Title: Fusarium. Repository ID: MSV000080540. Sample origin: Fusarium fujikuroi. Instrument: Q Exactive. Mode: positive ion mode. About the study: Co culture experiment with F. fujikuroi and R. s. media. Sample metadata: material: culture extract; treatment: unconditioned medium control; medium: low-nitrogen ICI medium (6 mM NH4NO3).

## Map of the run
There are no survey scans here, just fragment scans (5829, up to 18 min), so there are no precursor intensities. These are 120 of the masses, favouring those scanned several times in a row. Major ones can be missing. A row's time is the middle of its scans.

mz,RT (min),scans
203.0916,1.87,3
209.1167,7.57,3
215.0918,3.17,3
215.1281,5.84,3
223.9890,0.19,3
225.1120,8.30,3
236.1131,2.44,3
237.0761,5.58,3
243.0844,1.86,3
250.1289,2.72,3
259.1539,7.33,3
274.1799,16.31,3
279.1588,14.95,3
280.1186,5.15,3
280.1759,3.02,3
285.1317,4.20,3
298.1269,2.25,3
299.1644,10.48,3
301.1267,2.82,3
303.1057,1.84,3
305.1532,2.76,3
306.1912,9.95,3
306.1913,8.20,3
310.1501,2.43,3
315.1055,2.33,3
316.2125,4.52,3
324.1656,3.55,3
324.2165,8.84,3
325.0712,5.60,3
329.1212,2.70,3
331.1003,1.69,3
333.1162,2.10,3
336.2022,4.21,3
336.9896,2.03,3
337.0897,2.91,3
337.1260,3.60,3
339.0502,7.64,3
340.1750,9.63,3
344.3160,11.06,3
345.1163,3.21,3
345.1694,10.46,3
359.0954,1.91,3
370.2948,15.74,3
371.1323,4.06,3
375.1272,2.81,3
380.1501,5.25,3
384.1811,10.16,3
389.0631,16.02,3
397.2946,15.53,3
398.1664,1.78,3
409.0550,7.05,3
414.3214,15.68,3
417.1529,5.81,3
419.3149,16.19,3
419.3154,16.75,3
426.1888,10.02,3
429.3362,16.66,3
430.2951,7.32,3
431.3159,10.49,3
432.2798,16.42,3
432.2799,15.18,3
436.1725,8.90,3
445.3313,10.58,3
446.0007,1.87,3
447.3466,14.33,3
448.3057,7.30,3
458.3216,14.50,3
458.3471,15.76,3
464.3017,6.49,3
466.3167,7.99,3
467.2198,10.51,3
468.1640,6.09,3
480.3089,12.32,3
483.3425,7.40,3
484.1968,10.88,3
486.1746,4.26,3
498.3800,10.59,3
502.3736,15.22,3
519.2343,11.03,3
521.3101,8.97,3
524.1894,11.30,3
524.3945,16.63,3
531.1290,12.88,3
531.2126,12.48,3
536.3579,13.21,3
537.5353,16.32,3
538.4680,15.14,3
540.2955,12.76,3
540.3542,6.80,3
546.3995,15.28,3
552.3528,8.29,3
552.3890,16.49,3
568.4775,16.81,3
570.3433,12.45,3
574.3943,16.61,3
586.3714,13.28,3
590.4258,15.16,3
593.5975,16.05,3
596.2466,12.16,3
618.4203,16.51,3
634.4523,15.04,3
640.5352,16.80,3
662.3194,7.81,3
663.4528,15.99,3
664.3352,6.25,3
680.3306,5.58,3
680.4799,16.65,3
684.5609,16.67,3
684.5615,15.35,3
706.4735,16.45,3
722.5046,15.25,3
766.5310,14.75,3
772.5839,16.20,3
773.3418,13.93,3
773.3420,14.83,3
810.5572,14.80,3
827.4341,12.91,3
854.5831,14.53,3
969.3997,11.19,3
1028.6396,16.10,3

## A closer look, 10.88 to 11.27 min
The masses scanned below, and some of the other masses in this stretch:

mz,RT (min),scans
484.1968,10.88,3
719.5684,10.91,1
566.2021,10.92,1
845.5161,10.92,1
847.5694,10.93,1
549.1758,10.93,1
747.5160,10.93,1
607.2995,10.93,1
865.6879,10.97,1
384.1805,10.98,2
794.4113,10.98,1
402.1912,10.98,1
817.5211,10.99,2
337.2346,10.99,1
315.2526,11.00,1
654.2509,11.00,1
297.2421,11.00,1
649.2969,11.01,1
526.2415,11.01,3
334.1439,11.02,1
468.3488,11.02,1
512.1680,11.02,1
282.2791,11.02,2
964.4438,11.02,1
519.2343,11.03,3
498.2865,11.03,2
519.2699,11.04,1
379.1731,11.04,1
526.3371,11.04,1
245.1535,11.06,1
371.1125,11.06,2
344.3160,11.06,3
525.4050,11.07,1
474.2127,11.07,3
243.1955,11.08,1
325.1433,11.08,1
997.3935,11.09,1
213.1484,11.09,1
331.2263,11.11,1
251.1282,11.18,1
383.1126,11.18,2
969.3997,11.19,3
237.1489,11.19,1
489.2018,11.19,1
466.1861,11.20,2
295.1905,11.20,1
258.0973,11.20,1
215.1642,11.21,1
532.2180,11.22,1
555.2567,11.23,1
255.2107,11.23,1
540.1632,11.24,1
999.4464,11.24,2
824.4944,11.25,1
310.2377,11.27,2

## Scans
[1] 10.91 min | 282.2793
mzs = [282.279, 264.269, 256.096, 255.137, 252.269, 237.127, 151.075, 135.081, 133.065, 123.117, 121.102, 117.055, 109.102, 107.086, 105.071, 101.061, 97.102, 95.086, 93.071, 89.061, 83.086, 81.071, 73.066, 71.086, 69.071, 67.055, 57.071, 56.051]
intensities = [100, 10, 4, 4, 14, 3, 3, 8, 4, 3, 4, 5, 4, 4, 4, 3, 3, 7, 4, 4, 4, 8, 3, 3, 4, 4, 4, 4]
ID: Composition C18H36NO+; not identified further. (p = 1.00).
Assigned peaks: 56.051 C3H6N+; 57.071 C4H9+; 67.055 C5H7+; 69.071 C5H9+; 71.086 C5H11+; 73.066 C4H9O+; 81.071 C6H9+; 83.086 C6H11+; 93.071 C7H9+; 95.086 C7H11+; 97.102 C7H13+; 105.071 C8H9+; 107.086 C8H11+; 109.102 C8H13+; 121.102 C9H13+; 123.117 C9H15+; 252.269 C17H34N+ loss of CH2O; 264.269 C18H34N+ loss of H2O; 282.279 precursor

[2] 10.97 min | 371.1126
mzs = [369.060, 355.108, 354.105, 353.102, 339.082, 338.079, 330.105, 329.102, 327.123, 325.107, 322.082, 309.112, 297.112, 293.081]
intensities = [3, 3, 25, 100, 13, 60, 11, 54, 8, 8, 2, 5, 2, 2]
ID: C20H19O7+; most likely C20H18O7 as [M+H]+. No structure assigned. (p = 0.92).
Assigned peaks: 309.112 C19H17O4+ loss of CH2O3; 325.107 C19H17O5+ loss of CH2O2; 327.123 C19H19O5+ loss of CO2; 329.102 C18H17O6+ loss of C2H2O; 338.079 C19H14O6+•; 353.102 C20H17O6+ loss of H2O

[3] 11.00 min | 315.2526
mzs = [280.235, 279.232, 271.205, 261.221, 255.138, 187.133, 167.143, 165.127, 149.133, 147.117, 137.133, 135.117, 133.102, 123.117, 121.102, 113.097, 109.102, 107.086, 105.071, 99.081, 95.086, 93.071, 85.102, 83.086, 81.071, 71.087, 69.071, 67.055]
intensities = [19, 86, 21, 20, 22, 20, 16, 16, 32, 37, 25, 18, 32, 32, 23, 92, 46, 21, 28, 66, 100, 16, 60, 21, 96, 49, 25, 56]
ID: C18H35O4+; most likely C18H34O4 as [M+H]+. No structure assigned. (p = 0.92).
Assigned peaks: 67.055 C5H7+; 69.071 C5H9+; 71.087 C5H11+; 81.071 C6H9+; 83.086 C6H11+; 85.102 C6H13+; 93.071 C7H9+; 95.086 C7H11+; 99.081 C6H11O+; 105.071 C8H9+; 107.086 C8H11+; 109.102 C8H13+; 113.097 C7H13O+; 121.102 C9H13+; 123.117 C9H15+; 133.102 C10H13+; 135.117 C10H15+; 137.133 C10H17+; 147.117 C11H15+; 149.133 C11H17+; 165.127 C11H17O+; 167.143 C11H19O+; 187.133 C10H19O3+; 261.221 C18H29O+ loss of 3 H2O; 279.232 C18H31O2+ loss of 2 H2O

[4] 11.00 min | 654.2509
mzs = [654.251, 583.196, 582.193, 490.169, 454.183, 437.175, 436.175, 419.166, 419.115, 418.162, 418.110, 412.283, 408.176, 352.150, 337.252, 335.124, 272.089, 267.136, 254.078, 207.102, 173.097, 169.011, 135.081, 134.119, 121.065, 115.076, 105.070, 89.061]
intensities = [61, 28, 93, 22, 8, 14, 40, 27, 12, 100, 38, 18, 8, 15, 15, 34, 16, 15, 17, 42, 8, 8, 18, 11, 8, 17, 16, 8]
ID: By mass alone: 134.119 C6H16NO2+, 115.076 C6H11O2+, 105.070 C8H9+, 89.061 C4H9O2+.

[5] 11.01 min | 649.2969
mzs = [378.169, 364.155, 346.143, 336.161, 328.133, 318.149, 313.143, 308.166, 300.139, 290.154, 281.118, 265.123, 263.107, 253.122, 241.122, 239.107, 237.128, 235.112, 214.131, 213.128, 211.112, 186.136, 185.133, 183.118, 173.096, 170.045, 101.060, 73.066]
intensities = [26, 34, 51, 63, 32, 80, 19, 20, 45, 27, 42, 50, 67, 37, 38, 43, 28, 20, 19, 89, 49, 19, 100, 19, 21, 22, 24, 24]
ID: By mass alone: 101.060 C5H9O2+, 73.066 C4H9O+. Formula candidates: C32H45N2O12+ 0.10.

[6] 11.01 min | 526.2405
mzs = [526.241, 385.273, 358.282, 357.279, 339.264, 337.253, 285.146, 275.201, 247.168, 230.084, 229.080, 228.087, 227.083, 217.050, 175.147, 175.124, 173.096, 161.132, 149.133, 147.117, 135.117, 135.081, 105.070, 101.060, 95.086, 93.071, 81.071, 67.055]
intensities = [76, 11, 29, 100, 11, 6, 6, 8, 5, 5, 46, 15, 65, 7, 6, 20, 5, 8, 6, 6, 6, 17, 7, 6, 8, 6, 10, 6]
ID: By mass alone: 161.132 C12H17+, 149.133 C11H17+, 147.117 C11H15+, 135.117 C10H15+, 135.081 C9H11O+, 105.070 C8H9+, 101.060 C5H9O2+, 95.086 C7H11+, 93.071 C7H9+, 81.071 C6H9+. Formula candidates: C25H40N3O5S2+ 0.17.

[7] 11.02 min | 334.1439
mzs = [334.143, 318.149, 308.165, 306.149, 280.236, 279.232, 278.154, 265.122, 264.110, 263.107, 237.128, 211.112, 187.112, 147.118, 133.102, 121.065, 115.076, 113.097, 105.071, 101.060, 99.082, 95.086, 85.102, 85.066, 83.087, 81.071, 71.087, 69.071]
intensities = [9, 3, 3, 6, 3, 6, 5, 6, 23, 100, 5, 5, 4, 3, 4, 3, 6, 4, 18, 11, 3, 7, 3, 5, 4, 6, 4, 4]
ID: Tentative composition C21H20NO3+. (p = 0.58).
Assigned peaks: 81.071 C6H9+; 85.066 C5H9O+; 95.086 C7H11+; 101.060 C5H9O2+; 105.071 C8H9+; 113.097 C7H13O+; 115.076 C6H11O2+; 187.112 C13H15O+; 211.112 C15H15O+; 237.128 C17H17O+ loss of C4H3NO2; 263.107 C18H15O2+ loss of C3H5NO; 265.122 C18H17O2+ loss of C3H3NO; 278.154 C19H20NO+ loss of C2O2; 306.149 C20H20NO2+ loss of CO; 334.143 precursor

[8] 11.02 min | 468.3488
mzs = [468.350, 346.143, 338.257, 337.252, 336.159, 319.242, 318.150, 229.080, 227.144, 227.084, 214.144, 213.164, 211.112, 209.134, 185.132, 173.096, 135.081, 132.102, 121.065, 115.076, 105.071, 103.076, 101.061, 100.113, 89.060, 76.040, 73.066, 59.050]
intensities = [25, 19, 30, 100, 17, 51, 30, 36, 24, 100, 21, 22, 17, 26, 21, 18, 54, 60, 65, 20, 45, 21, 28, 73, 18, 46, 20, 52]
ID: By mass alone: 135.081 C9H11O+, 132.102 C6H14NO2+, 121.065 C8H9O+, 115.076 C6H11O2+, 105.071 C8H9+, 103.076 C5H11O2+, 101.061 C5H9O2+, 100.113 C6H14N+, 89.060 C4H9O2+, 76.040 C2H6NO2+, 73.066 C4H9O+. Commonly read as 89.060 (polyethylene glycol unit), though other structures fit.

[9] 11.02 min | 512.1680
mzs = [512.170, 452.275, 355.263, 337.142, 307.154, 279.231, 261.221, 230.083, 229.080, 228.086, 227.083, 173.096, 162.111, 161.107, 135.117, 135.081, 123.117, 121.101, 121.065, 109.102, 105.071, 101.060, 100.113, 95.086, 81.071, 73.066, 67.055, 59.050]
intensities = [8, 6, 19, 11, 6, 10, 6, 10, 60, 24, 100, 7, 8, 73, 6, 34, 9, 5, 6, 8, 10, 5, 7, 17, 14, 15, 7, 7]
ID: C25H31KNO8+; most likely C25H31NO8 as [M+K]+. No structure assigned. This ion alone may not settle the call. (p = 0.76).
Assigned peaks: 59.050 C3H7O+; 67.055 C5H7+; 73.066 C4H9O+; 81.071 C6H9+; 95.086 C7H11+; 100.113 C6H14N+; 101.060 C5H9O2+; 105.071 C8H9+; 109.102 C8H13+; 121.065 C8H9O+; 121.101 C9H13+; 123.117 C9H15+; 135.081 C9H11O+; 135.117 C10H15+; 173.096 C12H13O+; 227.083 C13H16KO+; 307.154 C17H23O5+; 337.142 C16H26KO5+; 512.170 precursor

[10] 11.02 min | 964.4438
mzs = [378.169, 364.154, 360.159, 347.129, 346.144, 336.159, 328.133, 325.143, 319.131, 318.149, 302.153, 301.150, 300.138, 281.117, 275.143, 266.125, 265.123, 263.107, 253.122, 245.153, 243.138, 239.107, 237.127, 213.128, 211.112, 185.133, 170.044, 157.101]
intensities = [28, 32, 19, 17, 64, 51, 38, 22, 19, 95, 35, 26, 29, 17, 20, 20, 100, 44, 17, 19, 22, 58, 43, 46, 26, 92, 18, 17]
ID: C50H66N3O16+; most likely C25H31NO8 as [2M+NH4]+. No structure assigned. This ion alone may not settle the call. (p = 0.90).
Assigned peaks: 157.101 C12H13+; 170.044 C7H8NO4+; 185.133 C14H17+; 211.112 C15H15O+; 213.128 C15H17O+; 239.107 C16H15O2+; 243.138 C16H19O2+; 245.153 C14H19N3O+•; 263.107 C18H15O2+; 265.123 C18H17O2+; 281.117 C18H17O3+; 300.138 C21H18NO+; 301.150 C11H25O9+; 302.153 C18H22O4+•; 318.149 C21H20NO2+; 319.131 C16H19N2O5+; 325.143 C18H19N3O3+•; 328.133 C22H18NO2+; 336.159 C21H22NO3+; 346.144 C22H20NO3+; 360.159 C23H22NO3+; 364.154 C22H22NO4+

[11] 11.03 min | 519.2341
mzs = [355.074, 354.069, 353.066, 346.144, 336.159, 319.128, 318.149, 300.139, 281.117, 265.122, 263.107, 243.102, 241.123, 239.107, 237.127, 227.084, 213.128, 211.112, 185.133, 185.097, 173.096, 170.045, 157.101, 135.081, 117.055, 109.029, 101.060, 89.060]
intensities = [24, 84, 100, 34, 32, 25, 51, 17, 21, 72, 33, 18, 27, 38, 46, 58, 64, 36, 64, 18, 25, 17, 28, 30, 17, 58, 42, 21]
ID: Tentative composition C26H35N2O9+. This ion alone may not settle the call. (p = 0.53).
Assigned peaks: 89.060 C4H9O2+; 101.060 C5H9O2+; 109.029 C6H5O2+; 117.055 C5H9O3+; 135.081 C9H11O+; 157.101 C12H13+; 170.045 C7H8NO4+; 173.096 C12H13O+; 185.097 C13H13O+; 185.133 C14H17+; 211.112 C15H15O+; 213.128 C15H17O+; 237.127 C17H17O+; 239.107 C16H15O2+; 241.123 C16H17O2+; 243.102 C15H15O3+; 263.107 C18H15O2+; 265.122 C18H17O2+; 281.117 C18H17O3+; 319.128 C13H21NO8+•; 336.159 C21H22NO3+; 346.144 C19H22O6+•; 354.069 C14H14N2O9+•

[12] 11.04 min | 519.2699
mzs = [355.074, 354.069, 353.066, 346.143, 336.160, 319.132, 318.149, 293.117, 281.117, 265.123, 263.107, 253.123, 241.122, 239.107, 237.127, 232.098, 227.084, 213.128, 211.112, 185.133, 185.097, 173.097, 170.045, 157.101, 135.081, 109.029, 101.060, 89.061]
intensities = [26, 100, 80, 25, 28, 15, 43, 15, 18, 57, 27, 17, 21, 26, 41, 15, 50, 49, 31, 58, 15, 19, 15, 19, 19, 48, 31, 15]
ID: By mass alone: 157.101 C12H13+, 109.029 C6H5O2+, 101.060 C5H9O2+, 89.061 C4H9O2+. Commonly read as 89.061 (polyethylene glycol unit), though other structures fit.

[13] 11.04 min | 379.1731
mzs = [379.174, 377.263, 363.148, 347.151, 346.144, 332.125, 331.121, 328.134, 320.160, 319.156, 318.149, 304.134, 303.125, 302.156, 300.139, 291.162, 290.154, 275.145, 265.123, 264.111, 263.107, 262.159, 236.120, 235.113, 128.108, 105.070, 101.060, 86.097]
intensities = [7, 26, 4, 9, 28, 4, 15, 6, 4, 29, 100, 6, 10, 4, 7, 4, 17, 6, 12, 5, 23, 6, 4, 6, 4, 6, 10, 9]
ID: Tentative composition C23H24NO4+. The selected precursor is its M+1 isotope peak. (p = 0.74)

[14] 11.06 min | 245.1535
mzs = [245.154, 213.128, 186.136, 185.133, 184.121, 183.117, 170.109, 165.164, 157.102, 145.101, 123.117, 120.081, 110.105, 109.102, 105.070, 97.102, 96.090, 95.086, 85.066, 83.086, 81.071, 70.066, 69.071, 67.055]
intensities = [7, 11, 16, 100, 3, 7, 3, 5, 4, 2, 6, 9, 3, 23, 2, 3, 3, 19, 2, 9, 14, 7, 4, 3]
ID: Composition C16H21O2+; not identified further. (p = 1.00).
Assigned peaks: 69.071 C5H9+; 81.071 C6H9+; 83.086 C6H11+; 95.086 C7H11+; 109.102 C8H13+; 123.117 C9H15+; 157.102 C12H13+ loss of C4H8O2; 183.117 C14H15+ loss of C2H6O2; 185.133 C14H17+ loss of C2H4O2; 213.128 C15H17O+ loss of CH4O; 245.154 precursor

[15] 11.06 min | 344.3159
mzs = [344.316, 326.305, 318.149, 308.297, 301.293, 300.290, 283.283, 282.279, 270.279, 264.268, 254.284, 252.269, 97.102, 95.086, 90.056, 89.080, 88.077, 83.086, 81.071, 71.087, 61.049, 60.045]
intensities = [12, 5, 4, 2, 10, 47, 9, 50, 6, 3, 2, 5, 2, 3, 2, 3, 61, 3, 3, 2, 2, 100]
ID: C20H42NO3+; most likely C20H41NO3 as [M+H]+. No structure assigned. (p = 0.70).
Structure candidates for C20H41NO3 [M+H]+, most likely first: 4-(hydroxymethyl)-2-methyl-6-tetradecyl-1,3-oxazinan-5-ol, CCCCCCCCCCCCCCC1OC(C)NC(CO)C1O (39%); none of these (61%)
Assigned peaks: 60.045 C2H6NO+; 88.077 C4H10NO+; 252.269 C17H34N+ loss of C3H8O3; 270.279 C17H36NO+ loss of C3H6O2; 282.279 C18H36NO+ loss of C2H6O2; 300.290 C18H38NO2+ loss of C2H4O; 326.305 C20H40NO2+ loss of H2O; 344.316 precursor

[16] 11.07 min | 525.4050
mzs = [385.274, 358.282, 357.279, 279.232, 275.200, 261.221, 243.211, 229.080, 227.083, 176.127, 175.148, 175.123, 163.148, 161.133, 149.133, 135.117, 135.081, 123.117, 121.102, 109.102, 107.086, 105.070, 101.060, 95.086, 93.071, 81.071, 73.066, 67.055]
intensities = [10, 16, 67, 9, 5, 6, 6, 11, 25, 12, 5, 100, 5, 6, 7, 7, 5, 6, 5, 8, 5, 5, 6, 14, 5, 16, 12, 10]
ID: By mass alone: 161.133 C12H17+, 149.133 C11H17+, 135.117 C10H15+, 123.117 C9H15+, 109.102 C8H13+, 101.060 C5H9O2+, 95.086 C7H11+, 81.071 C6H9+, 73.066 C4H9O+, 67.055 C5H7+. Formula candidates: C33H53N2O3+ 0.46.

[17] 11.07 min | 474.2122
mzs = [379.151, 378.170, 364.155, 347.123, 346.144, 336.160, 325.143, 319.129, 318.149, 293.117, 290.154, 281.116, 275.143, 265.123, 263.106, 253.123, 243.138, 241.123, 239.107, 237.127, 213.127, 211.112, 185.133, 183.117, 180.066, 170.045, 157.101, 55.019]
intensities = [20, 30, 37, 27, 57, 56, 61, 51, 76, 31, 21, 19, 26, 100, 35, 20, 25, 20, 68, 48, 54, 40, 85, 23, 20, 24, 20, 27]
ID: Probably not a sample metabolite as such: calcium adduct ion, CaC16H39N4O7Cl+. (p = 0.51)

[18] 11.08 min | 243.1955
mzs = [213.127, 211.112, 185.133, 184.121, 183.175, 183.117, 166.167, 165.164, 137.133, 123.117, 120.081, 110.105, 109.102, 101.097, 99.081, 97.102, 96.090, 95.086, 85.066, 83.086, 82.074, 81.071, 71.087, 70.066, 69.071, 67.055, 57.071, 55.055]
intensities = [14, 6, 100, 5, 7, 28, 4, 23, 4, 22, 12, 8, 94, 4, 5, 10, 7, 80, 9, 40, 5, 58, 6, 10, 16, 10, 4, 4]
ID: By mass alone: 165.164 C12H21+, 123.117 C9H15+, 109.102 C8H13+, 97.102 C7H13+, 95.086 C7H11+, 85.066 C5H9O+, 83.086 C6H11+, 81.071 C6H9+, 71.087 C5H11+, 69.071 C5H9+.

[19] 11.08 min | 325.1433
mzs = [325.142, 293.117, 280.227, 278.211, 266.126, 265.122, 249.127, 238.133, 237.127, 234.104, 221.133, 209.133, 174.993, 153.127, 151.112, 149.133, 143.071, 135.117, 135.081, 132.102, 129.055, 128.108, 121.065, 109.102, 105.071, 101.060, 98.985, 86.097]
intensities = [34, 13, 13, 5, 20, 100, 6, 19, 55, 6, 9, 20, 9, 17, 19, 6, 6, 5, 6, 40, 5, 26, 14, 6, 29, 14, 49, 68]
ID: Losses from the precursor: C2H4O2 to 265.122. By mass alone: 135.117 C10H15+, 135.081 C9H11O+, 132.102 C6H14NO2+, 128.108 C7H14NO+, 121.065 C8H9O+, 109.102 C8H13+, 105.071 C8H9+, 101.060 C5H9O2+, 86.097 C5H12N+. Commonly read as 86.097 (leucine or isoleucine immonium), though other structures fit.

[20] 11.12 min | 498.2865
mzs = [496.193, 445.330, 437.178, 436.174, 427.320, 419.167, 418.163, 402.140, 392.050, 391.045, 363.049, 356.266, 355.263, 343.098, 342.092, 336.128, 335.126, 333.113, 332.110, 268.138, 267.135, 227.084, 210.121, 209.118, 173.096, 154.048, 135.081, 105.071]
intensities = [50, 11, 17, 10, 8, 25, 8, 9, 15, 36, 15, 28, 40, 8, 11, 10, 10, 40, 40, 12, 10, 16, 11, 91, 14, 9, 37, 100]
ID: By mass alone: 135.081 C9H11O+, 105.071 C8H9+.

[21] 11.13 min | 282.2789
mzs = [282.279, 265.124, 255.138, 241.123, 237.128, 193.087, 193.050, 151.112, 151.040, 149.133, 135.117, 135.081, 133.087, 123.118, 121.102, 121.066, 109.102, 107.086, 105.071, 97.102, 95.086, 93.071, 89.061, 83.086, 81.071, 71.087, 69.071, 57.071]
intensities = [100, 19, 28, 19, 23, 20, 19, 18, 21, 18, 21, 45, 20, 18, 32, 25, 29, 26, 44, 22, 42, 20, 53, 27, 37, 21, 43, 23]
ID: Composition C18H36NO+; not identified further. (p = 0.94).
Assigned peaks: 69.071 C5H9+; 81.071 C6H9+; 83.086 C6H11+; 93.071 C7H9+; 95.086 C7H11+; 97.102 C7H13+; 105.071 C8H9+; 107.086 C8H11+; 109.102 C8H13+; 121.102 C9H13+; 123.118 C9H15+; 135.117 C10H15+; 149.133 C11H17+; 151.112 C10H15O+; 282.279 precursor

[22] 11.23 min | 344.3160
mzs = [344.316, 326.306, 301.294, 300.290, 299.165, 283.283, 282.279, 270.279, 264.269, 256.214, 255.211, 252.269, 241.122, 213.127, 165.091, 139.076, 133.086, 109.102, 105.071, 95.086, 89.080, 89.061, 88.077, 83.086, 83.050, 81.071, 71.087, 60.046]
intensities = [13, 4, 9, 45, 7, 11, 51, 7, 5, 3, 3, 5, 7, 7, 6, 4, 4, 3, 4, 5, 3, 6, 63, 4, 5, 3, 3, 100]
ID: Composition C20H42NO3+; not identified further. (p = 0.98).
Structure candidates for C20H41NO3 [M+H]+, most likely first: 4-(hydroxymethyl)-2-methyl-6-tetradecyl-1,3-oxazinan-5-ol, CCCCCCCCCCCCCCC1OC(C)NC(CO)C1O (39%); none of these (61%)
Assigned peaks: 60.046 C2H6NO+; 83.050 C5H7O+; 88.077 C4H10NO+; 95.086 C7H11+; 105.071 C8H9+; 252.269 C17H34N+ loss of C3H8O3; 264.269 C18H34N+; 270.279 C17H36NO+ loss of C3H6O2; 282.279 C18H36NO+ loss of C2H6O2; 300.290 C18H38NO2+ loss of C2H4O; 326.306 C20H40NO2+ loss of H2O; 344.316 precursor

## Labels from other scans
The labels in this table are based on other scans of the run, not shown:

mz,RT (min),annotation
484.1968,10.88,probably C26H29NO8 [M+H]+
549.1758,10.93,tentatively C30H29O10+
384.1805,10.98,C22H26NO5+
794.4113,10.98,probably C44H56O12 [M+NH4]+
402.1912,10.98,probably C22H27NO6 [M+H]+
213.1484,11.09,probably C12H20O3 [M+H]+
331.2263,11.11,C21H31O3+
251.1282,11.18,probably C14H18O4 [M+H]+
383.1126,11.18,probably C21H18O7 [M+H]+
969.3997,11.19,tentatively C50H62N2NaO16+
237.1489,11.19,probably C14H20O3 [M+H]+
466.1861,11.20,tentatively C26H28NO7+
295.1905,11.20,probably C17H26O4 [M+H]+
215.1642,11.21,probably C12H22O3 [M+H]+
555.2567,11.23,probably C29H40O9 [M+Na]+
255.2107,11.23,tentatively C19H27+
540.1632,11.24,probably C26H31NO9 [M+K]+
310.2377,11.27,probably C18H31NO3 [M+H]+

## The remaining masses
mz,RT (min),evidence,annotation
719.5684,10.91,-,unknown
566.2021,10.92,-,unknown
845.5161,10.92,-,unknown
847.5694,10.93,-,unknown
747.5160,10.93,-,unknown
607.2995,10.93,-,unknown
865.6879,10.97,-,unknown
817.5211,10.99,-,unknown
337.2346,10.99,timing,probably [M+Na]+ of the molecule that gives 315.2526 (C18H34O4)
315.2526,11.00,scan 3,probably C18H34O4 [M+H]+
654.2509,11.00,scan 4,unknown
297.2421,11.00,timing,probably [M+H-H2O]+ of the molecule that gives 315.2526 (C18H34O4)
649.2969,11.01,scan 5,unknown
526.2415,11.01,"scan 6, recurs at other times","unknown (perhaps background, or a peak's tail)"
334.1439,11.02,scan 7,tentatively C21H20NO3+
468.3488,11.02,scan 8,unknown
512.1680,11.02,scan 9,probably C25H31NO8 [M+K]+
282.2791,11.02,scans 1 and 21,C18H36NO+
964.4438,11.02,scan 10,probably C25H31NO8 [2M+NH4]+
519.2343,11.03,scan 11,tentatively C26H35N2O9+
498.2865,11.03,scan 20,unknown
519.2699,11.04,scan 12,unknown
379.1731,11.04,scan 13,perhaps an isotope peak of C23H24NO4+
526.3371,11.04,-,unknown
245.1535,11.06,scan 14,C16H21O2+
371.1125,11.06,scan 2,probably C20H18O7 [M+H]+
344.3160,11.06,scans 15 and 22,probably C20H41NO3 [M+H]+
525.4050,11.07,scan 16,unknown
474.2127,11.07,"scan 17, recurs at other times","probably a calcium adduct ion (perhaps background, or a peak's tail)"
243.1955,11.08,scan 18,unknown
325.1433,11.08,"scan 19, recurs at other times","unknown (perhaps background, or a peak's tail)"
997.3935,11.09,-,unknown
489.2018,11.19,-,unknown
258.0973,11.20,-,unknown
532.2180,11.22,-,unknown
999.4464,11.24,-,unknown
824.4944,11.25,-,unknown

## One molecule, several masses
- At 11.00 min, 3 masses probably come from one molecule, C18H34O4: 315.2526 [M+H]+, 337.2346 [M+Na]+ and 297.2421 [M+H-H2O]+.